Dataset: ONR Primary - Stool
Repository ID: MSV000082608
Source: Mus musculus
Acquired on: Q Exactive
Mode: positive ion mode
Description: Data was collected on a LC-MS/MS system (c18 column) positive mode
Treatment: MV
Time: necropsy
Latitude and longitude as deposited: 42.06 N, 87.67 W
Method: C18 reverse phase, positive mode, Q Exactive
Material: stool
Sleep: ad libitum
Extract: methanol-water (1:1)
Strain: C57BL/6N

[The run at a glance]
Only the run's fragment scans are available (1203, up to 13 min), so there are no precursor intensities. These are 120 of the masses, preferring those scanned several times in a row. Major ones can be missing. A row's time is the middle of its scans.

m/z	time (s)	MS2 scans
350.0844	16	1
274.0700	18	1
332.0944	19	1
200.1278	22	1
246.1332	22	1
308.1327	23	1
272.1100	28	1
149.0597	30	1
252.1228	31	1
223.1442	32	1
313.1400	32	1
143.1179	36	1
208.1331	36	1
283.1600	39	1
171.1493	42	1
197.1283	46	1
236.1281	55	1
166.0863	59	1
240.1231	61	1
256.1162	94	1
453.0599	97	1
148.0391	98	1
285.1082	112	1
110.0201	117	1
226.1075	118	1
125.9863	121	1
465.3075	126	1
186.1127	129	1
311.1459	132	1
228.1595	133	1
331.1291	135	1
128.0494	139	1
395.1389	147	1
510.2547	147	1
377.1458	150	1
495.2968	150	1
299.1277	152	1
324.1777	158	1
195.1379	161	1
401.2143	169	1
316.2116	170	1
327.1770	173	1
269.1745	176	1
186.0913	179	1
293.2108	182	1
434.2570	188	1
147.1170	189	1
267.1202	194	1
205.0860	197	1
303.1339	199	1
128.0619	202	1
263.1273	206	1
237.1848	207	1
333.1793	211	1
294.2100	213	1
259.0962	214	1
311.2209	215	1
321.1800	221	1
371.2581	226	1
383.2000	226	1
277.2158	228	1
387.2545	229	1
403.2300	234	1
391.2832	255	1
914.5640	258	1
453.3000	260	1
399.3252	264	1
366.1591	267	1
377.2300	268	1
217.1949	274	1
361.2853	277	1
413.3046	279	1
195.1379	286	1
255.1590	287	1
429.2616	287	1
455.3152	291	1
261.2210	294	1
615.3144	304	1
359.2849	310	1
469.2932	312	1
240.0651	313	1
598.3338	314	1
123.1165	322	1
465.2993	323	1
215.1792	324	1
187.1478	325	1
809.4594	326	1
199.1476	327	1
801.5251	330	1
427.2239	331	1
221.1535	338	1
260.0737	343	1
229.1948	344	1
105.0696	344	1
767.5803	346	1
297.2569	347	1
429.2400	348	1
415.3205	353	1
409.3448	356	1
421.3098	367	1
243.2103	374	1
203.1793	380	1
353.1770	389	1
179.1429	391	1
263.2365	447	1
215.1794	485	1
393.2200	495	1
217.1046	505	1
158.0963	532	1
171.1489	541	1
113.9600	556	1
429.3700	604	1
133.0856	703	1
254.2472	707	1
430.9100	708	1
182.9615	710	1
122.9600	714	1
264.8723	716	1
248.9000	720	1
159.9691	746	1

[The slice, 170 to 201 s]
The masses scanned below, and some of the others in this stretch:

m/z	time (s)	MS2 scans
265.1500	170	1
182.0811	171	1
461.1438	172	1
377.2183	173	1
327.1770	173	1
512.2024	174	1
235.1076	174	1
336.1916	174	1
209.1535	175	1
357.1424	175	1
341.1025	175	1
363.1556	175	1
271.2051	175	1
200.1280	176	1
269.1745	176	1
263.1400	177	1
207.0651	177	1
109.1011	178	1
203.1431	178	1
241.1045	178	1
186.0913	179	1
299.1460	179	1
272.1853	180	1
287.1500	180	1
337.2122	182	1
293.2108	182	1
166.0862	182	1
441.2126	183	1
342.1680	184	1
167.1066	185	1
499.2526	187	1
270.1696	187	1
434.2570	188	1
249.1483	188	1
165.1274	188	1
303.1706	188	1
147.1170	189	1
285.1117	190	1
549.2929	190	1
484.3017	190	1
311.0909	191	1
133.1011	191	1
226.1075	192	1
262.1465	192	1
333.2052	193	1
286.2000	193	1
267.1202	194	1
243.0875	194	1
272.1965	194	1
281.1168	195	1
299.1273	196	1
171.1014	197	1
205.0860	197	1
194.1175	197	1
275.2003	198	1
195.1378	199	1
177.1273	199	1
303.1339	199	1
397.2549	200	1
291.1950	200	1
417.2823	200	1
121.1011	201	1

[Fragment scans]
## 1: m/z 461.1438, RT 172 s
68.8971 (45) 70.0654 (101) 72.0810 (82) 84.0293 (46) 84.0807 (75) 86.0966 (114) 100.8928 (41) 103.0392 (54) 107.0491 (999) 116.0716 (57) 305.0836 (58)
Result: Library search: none. Formula: undetermined. Low-mass fragments fit 107.0491 C7H7O+, 103.0392 C4H7O3+, 86.0966 C5H12N+, 84.0807 C5H10N+, 72.0810 C4H10N+, 70.0654 C4H8N+.

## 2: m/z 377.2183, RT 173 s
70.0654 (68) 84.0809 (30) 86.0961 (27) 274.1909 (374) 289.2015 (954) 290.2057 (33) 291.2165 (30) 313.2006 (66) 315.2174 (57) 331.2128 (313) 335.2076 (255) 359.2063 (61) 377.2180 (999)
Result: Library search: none. Formula candidates: C19H29N4O4+, score 0.87. The first would be C19H28N4O4 as [M+H]+. If C19H29N4O4+: peaks explained: 359.2063 C19H27N4O3+, 335.2076 C17H27N4O3+, 331.2128 C18H27N4O2+, 315.2174 C18H27N4O+, 289.2015 C16H25N4O+, 274.1909 C16H24N3O+, 70.0654 C4H8N+. Neutral losses: C2H2O to 335.2076, CH2O2 to 331.2128.

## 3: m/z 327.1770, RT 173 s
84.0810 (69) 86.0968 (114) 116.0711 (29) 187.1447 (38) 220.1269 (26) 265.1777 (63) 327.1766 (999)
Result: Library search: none. Formula: undetermined. Low-mass fragments fit 116.0711 C5H10NO2+, 86.0968 C5H12N+, 84.0810 C5H10N+.

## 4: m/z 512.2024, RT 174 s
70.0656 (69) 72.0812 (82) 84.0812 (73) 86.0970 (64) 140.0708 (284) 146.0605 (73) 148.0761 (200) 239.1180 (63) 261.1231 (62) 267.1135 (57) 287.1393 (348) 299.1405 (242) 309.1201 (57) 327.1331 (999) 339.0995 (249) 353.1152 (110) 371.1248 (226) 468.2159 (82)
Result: Tentative composition C26H30N3O8+.
Fragment ions: 70.0656 = C4H8N+; 72.0812 = C4H10N+; 84.0812 = C5H10N+; 86.0970 = C5H12N+; 140.0708 = C7H10NO2+; 146.0605 = C9H8NO+; 148.0761 = C9H10NO+; 239.1180 = C15H15N2O+; 261.1231 = C14H17N2O3+; 267.1135 = C16H15N2O2+; 287.1393 = C16H19N2O3+; 299.1405 = C20H17N3+•; 327.1331 = C18H19N2O4+ loss of C8H11NO4; 371.1248 = C19H19N2O6+ loss of C7H11NO2

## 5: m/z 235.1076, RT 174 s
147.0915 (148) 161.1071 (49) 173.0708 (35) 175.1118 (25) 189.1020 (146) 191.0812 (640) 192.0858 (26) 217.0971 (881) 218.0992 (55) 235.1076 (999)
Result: [M+H]+ of C12H14N2O3; best candidate, uncertain: 4-(2-hydroxyethyl)-6,7-dimethyl-1H-quinoxaline-2,3-dione, Cc1cc2[nH]c(=O)c(=O)n(CCO)c2cc1C.
Ranked candidates for C12H14N2O3 [M+H]+: 4-(2-hydroxyethyl)-6,7-dimethyl-1H-quinoxaline-2,3-dione, Cc1cc2[nH]c(=O)c(=O)n(CCO)c2cc1C: 0.56; not listed: 0.44
Fragment ions: 147.0915 = C9H11N2+ loss of C3H4O3; 161.1071 = C10H13N2+ loss of C2H2O3; 173.0708 = C10H9N2O+ loss of C2H6O2; 189.1020 = C11H13N2O+ loss of CH2O2; 191.0812 = C10H11N2O2+ loss of C2H4O; 217.0971 = C12H13N2O2+ loss of H2O; 235.1076 = C12H15N2O3+ precursor

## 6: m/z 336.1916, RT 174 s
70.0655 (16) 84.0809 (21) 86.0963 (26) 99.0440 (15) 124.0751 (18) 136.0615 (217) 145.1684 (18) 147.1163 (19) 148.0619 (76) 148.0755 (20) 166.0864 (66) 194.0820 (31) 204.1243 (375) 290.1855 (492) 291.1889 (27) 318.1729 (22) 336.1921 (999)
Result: The ion is C17H26N3O4+. This scan alone may not settle the call.

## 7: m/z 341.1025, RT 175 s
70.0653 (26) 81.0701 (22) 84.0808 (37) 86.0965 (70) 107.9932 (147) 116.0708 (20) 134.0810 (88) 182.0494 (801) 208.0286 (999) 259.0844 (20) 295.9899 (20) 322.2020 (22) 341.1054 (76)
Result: Tentative composition C19H17O6+. This scan alone may not settle the call. Much of the strong signal is not assigned to this ion.

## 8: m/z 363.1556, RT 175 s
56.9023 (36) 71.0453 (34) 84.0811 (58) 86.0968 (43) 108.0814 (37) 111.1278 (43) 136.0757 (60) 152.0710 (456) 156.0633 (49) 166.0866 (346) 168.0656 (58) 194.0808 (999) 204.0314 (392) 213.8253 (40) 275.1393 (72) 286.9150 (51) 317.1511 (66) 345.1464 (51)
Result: Tentative composition C18H23N2O6+.
Fragment ions: 84.0811 = C5H10N+; 86.0968 = C5H12N+; 136.0757 = C8H10NO+; 152.0710 = C8H10NO2+; 166.0866 = C9H12NO2+ loss of C9H11NO4; 168.0656 = C8H10NO3+ loss of C10H13NO3; 194.0808 = C10H12NO3+ loss of C8H11NO3; 275.1393 = C15H19N2O3+ loss of C3H4O3

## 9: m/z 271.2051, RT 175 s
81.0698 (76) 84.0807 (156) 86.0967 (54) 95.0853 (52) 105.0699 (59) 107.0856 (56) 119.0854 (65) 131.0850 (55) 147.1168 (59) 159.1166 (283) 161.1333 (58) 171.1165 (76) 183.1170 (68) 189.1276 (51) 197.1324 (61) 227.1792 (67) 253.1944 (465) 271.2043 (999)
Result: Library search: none. Formula: undetermined. Neutral losses: H2O to 253.1944. Low-mass fragments fit 171.1165 C13H15+, 159.1166 C12H15+, 147.1168 C11H15+, 131.0850 C10H11+, 119.0854 C9H11+, 107.0856 C8H11+, 105.0699 C8H9+, 95.0853 C7H11+, 81.0698 C6H9+.

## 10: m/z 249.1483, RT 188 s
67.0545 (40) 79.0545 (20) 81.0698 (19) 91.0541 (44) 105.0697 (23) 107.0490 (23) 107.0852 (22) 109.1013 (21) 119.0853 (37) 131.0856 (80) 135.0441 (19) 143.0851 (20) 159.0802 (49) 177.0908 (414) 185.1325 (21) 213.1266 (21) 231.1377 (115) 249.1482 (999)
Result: The ion is C15H21O3+.
Fragment ions: 67.0545 = C5H7+ loss of C10H14O3; 79.0545 = C6H7+ loss of C9H14O3; 81.0698 = C6H9+ loss of C9H12O3; 91.0541 = C7H7+ loss of C8H14O3; 105.0697 = C8H9+ loss of C7H12O3; 107.0490 = C7H7O+ loss of C8H14O2; 107.0852 = C8H11+ loss of C7H10O3; 109.1013 = C8H13+ loss of C7H8O3; 119.0853 = C9H11+ loss of C6H10O3; 131.0856 = C10H11+ loss of C5H10O3; 135.0441 = C8H7O2+ loss of C7H14O; 143.0851 = C11H11+ loss of C4H10O3; 159.0802 = C11H11O+ loss of C4H10O2; 177.0908 = C11H13O2+ loss of C4H8O; 185.1325 = C14H17+ loss of CH2O2 + H2O; 213.1266 = C15H17O+ loss of 2 H2O; 231.1377 = C15H19O2+ loss of H2O; 249.1482 = C15H21O3+ precursor

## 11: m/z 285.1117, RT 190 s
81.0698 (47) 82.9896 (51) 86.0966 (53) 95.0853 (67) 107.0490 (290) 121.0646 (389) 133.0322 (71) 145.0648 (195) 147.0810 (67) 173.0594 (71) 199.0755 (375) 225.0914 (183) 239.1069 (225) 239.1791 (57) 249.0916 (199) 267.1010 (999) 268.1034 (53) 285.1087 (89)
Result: Ion C17H17O4+, likely [M+H]+ of C17H16O4; structure open.
Fragment ions: 81.0698 = C6H9+; 95.0853 = C7H11+ loss of C10H6O4; 107.0490 = C7H7O+ loss of C10H10O3; 121.0646 = C8H9O+ loss of C9H8O3; 145.0648 = C10H9O+ loss of C7H8O3; 147.0810 = C10H11O+ loss of C7H6O3; 173.0594 = C11H9O2+ loss of C6H8O2; 199.0755 = C13H11O2+ loss of C4H6O2; 225.0914 = C15H13O2+ loss of C2H4O2; 239.1069 = C16H15O2+ loss of CH2O2; 249.0916 = C17H13O2+ loss of 2 H2O; 267.1010 = C17H15O3+ loss of H2O; 285.1087 = C17H17O4+ precursor

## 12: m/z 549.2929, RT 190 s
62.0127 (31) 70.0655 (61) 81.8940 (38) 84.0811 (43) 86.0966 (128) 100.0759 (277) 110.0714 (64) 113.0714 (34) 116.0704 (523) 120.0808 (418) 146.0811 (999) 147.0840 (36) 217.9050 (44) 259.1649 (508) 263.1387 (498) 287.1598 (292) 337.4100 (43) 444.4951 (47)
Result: Ion C27H41N4O8+, likely [M+H]+ of C27H40N4O8; structure open.
Fragment ions: 70.0655 = C4H8N+; 84.0811 = C5H10N+; 86.0966 = C5H12N+; 100.0759 = C5H10NO+; 110.0714 = C5H8N3+; 116.0704 = C5H10NO2+; 120.0808 = C8H10N+; 146.0811 = C6H12NO3+; 259.1649 = C12H23N2O4+; 263.1387 = C14H19N2O3+; 287.1598 = C13H23N2O5+

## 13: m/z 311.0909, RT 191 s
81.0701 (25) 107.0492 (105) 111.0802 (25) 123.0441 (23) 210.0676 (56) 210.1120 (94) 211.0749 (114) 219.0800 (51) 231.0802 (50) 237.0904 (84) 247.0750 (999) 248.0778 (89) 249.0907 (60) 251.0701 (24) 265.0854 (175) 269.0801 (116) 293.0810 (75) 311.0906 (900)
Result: The ion is C18H15O5+.
Fragment ions: 107.0492 = C7H7O+; 211.0749 = C14H11O2+ loss of C4H4O3; 219.0800 = C16H11O+ loss of C2H4O4; 231.0802 = C17H11O+ loss of CH4O4; 237.0904 = C16H13O2+ loss of C2H2O3; 247.0750 = C17H11O2+ loss of CH2O2 + H2O; 249.0907 = C17H13O2+ loss of CH2O3; 265.0854 = C17H13O3+ loss of CH2O2; 269.0801 = C16H13O4+ loss of C2H2O; 293.0810 = C18H13O4+ loss of H2O; 311.0906 = C18H15O5+ precursor

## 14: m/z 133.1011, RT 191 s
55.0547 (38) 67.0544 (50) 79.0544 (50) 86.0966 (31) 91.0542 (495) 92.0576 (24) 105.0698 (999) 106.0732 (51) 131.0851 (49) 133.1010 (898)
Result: The ion is C10H13+.
Fragment ions: 67.0544 = C5H7+ loss of C5H6; 79.0544 = C6H7+ loss of C4H6; 91.0542 = C7H7+ loss of C3H6; 105.0698 = C8H9+ loss of C2H4; 133.1010 = C10H13+ precursor

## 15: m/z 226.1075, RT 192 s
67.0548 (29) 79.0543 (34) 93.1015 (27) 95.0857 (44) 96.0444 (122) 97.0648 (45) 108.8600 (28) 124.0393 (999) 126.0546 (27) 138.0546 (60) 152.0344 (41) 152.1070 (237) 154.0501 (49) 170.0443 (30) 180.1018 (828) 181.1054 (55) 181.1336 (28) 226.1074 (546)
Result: Ion C11H16NO4+, likely [M+H]+ of C11H15NO4; structure open.
Ranked candidates for C11H15NO4 [M+H]+: Furoyl-leucine, CC(C)CC(NC(=O)c1ccco1)C(=O)O: 0.15; C=C=CC(=O)C(=O)NC(CC(C)C)C(=O)O (in silico): 0.06; not listed: 0.79
Fragment ions: 95.0857 = C7H11+ loss of C4H5NO4; 96.0444 = C5H6NO+ loss of C6H10O3; 97.0648 = C6H9O+ loss of C5H7NO3; 124.0393 = C6H6NO2+ loss of C5H10O2; 138.0546 = C7H8NO2+ loss of C4H8O2; 152.0344 = C7H6NO3+ loss of C4H10O; 152.1070 = C9H14NO+ loss of C2H2O3; 154.0501 = C7H8NO3+ loss of C4H8O; 180.1018 = C10H14NO2+ loss of CH2O2; 226.1074 = C11H16NO4+ precursor

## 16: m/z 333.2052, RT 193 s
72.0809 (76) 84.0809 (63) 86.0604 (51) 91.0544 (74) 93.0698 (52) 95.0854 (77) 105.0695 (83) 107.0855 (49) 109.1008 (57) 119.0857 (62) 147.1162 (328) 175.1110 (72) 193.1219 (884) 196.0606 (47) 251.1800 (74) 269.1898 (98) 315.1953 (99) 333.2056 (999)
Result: The ion is C20H29O4+.
Fragment ions: 91.0544 = C7H7+; 93.0698 = C7H9+; 95.0854 = C7H11+; 105.0695 = C8H9+; 107.0855 = C8H11+; 109.1008 = C8H13+; 119.0857 = C9H11+; 147.1162 = C11H15+ loss of C9H14O4; 175.1110 = C12H15O+ loss of C8H14O3; 193.1219 = C12H17O2+ loss of C8H12O2; 251.1800 = C19H23+; 269.1898 = C19H25O+ loss of CH2O2 + H2O; 315.1953 = C20H27O3+ loss of H2O; 333.2056 = C20H29O4+ precursor

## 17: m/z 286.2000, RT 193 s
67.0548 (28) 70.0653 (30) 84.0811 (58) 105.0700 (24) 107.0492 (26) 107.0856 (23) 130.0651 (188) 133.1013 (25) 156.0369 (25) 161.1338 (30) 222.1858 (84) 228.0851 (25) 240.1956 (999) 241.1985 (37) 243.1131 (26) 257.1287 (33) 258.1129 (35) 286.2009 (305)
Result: The ion is C15H28NO4+. Likely class: Carboxylic acids and derivatives.
Fragment ions: 84.0811 = C5H10N+; 130.0651 = C9H8N+; 222.1858 = C14H24NO+ loss of CH2O2 + H2O; 240.1956 = C14H26NO2+ loss of CH2O2; 286.2009 = C15H28NO4+ precursor

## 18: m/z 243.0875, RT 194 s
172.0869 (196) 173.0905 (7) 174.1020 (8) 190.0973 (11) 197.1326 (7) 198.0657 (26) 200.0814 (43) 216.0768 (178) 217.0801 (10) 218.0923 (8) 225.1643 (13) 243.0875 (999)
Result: Putatively lumichrome (C12H10N4O2, [M+H]+): Cc1cc2nc3[nH]c(=O)[nH]c(=O)c3nc2cc1C. (Organoheterocyclic compounds > Pteridines and derivatives).
Fragment ions: 172.0869 = C10H10N3+ loss of C2HNO2; 198.0657 = C11H8N3O+ loss of CH3NO; 200.0814 = C11H10N3O+ loss of HNCO; 216.0768 = C11H10N3O2+ loss of HCN; 243.0875 = C12H11N4O2+ precursor

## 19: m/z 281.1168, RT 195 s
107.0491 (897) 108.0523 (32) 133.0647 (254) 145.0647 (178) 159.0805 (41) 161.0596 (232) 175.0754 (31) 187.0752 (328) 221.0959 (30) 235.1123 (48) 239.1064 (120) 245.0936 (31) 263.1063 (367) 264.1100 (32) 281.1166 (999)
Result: The ion is C18H17O3+.
Fragment ions: 107.0491 = C7H7O+ loss of C11H10O2; 133.0647 = C9H9O+ loss of C9H8O2; 145.0647 = C10H9O+ loss of C8H8O2; 159.0805 = C11H11O+ loss of C7H6O2; 161.0596 = C10H9O2+ loss of C8H8O; 187.0752 = C12H11O2+ loss of C6H6O; 235.1123 = C17H15O+ loss of CH2O2; 239.1064 = C16H15O2+ loss of C2H2O; 263.1063 = C18H15O2+ loss of H2O; 281.1166 = C18H17O3+ precursor

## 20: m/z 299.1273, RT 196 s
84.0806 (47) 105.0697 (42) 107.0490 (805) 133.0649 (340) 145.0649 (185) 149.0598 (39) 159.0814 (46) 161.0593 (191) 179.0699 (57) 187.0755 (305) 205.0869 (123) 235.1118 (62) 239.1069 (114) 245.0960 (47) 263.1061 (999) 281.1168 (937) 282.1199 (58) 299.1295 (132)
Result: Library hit: Enterolactone; C18H18O4; [M+H]+; O=C1OCC(Cc2cccc(O)c2)C1Cc1cccc(O)c1. (Lignans, neolignans and related compounds / Furanoid lignans).
Fragment ions: 107.0490 = C7H7O+ from *Cc1cccc(O)c1; 133.0649 = C9H9O+ loss of C9H10O3; 145.0649 = C10H9O+ loss of C8H10O3; 149.0598 = C9H9O2+ loss of C9H10O2; 159.0814 = C11H11O+ loss of C7H8O3; 161.0593 = C10H9O2+ loss of C8H10O2; 179.0699 = C10H11O3+ loss of C8H8O; 187.0755 = C12H11O2+ loss of C6H8O2; 235.1118 = C17H15O+ loss of CH2O2 + H2O; 239.1069 = C16H15O2+ loss of C2H4O2; 263.1061 = C18H15O2+ loss of 2 H2O; 281.1168 = C18H17O3+ loss of H2O; 299.1295 = C18H19O4+ precursor

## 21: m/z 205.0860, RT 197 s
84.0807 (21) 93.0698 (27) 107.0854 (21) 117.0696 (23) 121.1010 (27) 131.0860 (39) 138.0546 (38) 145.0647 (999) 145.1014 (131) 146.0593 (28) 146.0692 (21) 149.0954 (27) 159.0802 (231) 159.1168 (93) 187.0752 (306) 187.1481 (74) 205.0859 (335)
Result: The ion is C12H13O3+.
Fragment ions: 145.0647 = C10H9O+ loss of C2H4O2; 159.0802 = C11H11O+ loss of CH2O2; 187.0752 = C12H11O2+ loss of H2O; 205.0859 = C12H13O3+ precursor

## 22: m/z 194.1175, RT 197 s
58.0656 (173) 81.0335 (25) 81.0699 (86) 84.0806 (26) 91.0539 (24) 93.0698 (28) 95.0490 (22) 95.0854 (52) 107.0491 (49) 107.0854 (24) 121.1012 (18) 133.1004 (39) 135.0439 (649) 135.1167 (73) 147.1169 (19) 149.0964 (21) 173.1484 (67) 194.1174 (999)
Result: The ion is C11H16NO2+.
Fragment ions: 58.0656 = C3H8N+ loss of C8H8O2; 81.0699 = C6H9+ loss of C5H7NO2; 84.0806 = C5H10N+ loss of C6H6O2; 93.0698 = C7H9+ loss of C4H7NO2; 95.0854 = C7H11+ loss of C4H5NO2; 107.0491 = C7H7O+ loss of C4H9NO; 133.1004 = C10H13+ loss of CH3NO2; 135.0439 = C8H7O2+ loss of C3H9N; 135.1167 = C10H15+ loss of CHNO2; 194.1174 = C11H16NO2+ precursor

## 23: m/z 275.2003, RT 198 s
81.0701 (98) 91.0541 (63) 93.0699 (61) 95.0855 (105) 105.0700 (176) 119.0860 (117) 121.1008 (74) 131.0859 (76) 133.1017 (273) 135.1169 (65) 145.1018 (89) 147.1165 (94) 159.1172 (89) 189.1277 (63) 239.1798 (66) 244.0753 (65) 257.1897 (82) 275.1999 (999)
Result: Level 4: C18H27O2+.
Fragment ions: 81.0701 = C6H9+ loss of C12H18O2; 91.0541 = C7H7+ loss of C11H20O2; 93.0699 = C7H9+ loss of C11H18O2; 95.0855 = C7H11+ loss of C11H16O2; 105.0700 = C8H9+ loss of C10H18O2; 119.0860 = C9H11+ loss of C9H16O2; 121.1008 = C9H13+ loss of C9H14O2; 131.0859 = C10H11+ loss of C8H16O2; 133.1017 = C10H13+ loss of C8H14O2; 135.1169 = C10H15+ loss of C8H12O2; 145.1018 = C11H13+ loss of C7H14O2; 147.1165 = C11H15+ loss of C7H12O2; 159.1172 = C12H15+ loss of C6H12O2; 189.1277 = C13H17O+ loss of C5H10O; 239.1798 = C18H23+ loss of 2 H2O; 257.1897 = C18H25O+ loss of H2O; 275.1999 = C18H27O2+ precursor

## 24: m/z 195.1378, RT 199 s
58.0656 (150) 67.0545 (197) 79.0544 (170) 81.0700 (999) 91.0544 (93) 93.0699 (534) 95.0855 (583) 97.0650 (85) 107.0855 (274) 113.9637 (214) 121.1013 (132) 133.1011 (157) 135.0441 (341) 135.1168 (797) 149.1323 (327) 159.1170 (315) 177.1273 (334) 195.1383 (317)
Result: The ion is C12H19O2+.
Fragment ions: 67.0545 = C5H7+ loss of C7H12O2; 79.0544 = C6H7+ loss of C6H12O2; 81.0700 = C6H9+ loss of C6H10O2; 91.0544 = C7H7+ loss of C5H12O2; 93.0699 = C7H9+ loss of C5H10O2; 95.0855 = C7H11+ loss of C5H8O2; 97.0650 = C6H9O+ loss of C6H10O; 107.0855 = C8H11+ loss of C4H8O2; 121.1013 = C9H13+ loss of C3H6O2; 133.1011 = C10H13+ loss of C2H6O2; 135.1168 = C10H15+ loss of C2H4O2; 149.1323 = C11H17+ loss of CH2O2; 159.1170 = C12H15+ loss of 2 H2O; 177.1273 = C12H17O+ loss of H2O; 195.1383 = C12H19O2+ precursor

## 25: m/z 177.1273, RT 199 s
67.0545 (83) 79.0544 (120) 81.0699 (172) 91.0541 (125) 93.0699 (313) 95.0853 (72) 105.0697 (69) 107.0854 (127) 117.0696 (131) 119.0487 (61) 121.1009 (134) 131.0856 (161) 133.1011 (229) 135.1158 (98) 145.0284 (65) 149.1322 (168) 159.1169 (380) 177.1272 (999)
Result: The ion is C12H17O+.
Fragment ions: 67.0545 = C5H7+ loss of C7H10O; 79.0544 = C6H7+ loss of C6H10O; 81.0699 = C6H9+ loss of C6H8O; 91.0541 = C7H7+ loss of C5H10O; 93.0699 = C7H9+ loss of C5H8O; 95.0853 = C7H11+ loss of C5H6O; 105.0697 = C8H9+ loss of C4H8O; 107.0854 = C8H11+ loss of C4H6O; 117.0696 = C9H9+ loss of C3H8O; 119.0487 = C8H7O+ loss of C4H10; 121.1009 = C9H13+ loss of C3H4O; 131.0856 = C10H11+ loss of C2H6O; 133.1011 = C10H13+ loss of C2H4O; 135.1158 = C10H15+ loss of C2H2O; 149.1322 = C11H17+ loss of CO; 159.1169 = C12H15+ loss of H2O; 177.1272 = C12H17O+ precursor

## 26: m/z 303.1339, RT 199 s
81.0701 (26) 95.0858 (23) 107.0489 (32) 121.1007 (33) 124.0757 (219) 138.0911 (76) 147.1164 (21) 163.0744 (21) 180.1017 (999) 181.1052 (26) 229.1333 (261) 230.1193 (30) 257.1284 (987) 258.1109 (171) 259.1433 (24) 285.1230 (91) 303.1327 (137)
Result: Ion C16H19N2O4+, likely [M+H]+ of C16H18N2O4; structure open.
Ranked candidates for C16H18N2O4 [M+H]+: C=CC1=C(C)C(=CC2=C(C)C(CCC(=O)O)C(=O)N2)NC1=O: 0.17; not listed: 0.83
Fragment ions: 124.0757 = C7H10NO+ loss of C9H9NO3; 138.0911 = C8H12NO+ loss of C8H7NO3; 180.1017 = C10H14NO2+ loss of C6H5NO2; 229.1333 = C14H17N2O+ loss of C2H2O3; 257.1284 = C15H17N2O2+ loss of CH2O2; 285.1230 = C16H17N2O3+ loss of H2O; 303.1327 = C16H19N2O4+ precursor

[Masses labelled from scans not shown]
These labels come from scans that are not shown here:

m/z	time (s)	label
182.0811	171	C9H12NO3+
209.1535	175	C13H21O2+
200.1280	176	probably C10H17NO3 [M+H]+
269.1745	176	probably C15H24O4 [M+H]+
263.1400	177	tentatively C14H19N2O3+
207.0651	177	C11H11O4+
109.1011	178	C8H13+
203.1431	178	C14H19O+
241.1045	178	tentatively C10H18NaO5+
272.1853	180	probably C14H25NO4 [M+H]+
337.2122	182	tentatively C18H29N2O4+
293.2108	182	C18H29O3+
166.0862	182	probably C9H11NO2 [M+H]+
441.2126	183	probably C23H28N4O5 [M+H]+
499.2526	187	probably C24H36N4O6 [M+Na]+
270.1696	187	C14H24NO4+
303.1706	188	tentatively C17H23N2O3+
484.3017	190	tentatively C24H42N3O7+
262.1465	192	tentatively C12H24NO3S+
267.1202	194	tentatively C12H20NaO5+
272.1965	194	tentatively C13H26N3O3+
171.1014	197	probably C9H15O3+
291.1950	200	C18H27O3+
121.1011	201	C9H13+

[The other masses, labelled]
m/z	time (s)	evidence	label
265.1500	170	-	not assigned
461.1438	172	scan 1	not assigned
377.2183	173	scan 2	not assigned
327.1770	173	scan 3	not assigned
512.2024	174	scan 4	tentatively C26H30N3O8+
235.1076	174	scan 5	tentatively 4-(2-hydroxyethyl)-6,7-dimethyl-1H-quinoxaline-2,3-dione, C12H14N2O3 [M+H]+
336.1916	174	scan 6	probably C17H26N3O4+
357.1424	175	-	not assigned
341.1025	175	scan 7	tentatively C19H17O6+ (the spectrum may be mixed)
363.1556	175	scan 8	tentatively C18H23N2O6+
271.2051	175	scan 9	not assigned
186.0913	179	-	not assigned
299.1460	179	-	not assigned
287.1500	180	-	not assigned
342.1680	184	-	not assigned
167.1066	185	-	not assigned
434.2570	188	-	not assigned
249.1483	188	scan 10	C15H21O3+
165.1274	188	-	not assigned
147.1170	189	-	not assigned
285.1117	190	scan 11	probably C17H16O4 [M+H]+
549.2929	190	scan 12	probably C27H40N4O8 [M+H]+
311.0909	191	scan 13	C18H15O5+
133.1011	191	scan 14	C10H13+
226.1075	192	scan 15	probably C11H15NO4 [M+H]+
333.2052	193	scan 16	C20H29O4+
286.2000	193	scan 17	C15H28NO4+
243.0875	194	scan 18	putatively lumichrome, C12H10N4O2 [M+H]+
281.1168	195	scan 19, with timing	probably [M+H-H2O]+ of the molecule that gives 299.1273 (putatively Enterolactone)
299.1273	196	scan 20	putatively Enterolactone, C18H18O4 [M+H]+
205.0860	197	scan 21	C12H13O3+
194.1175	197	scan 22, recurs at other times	C11H16NO2+ (perhaps background, or a peak's tail)
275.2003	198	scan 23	C18H27O2+
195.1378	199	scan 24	C12H19O2+
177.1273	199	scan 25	C12H17O+
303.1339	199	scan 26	probably C16H18N2O4 [M+H]+
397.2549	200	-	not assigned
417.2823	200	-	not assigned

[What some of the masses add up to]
- At 196 s, 2 masses probably come from one molecule, putatively Enterolactone (C18H18O4): 299.1273 [M+H]+ and 281.1168 [M+H-H2O]+.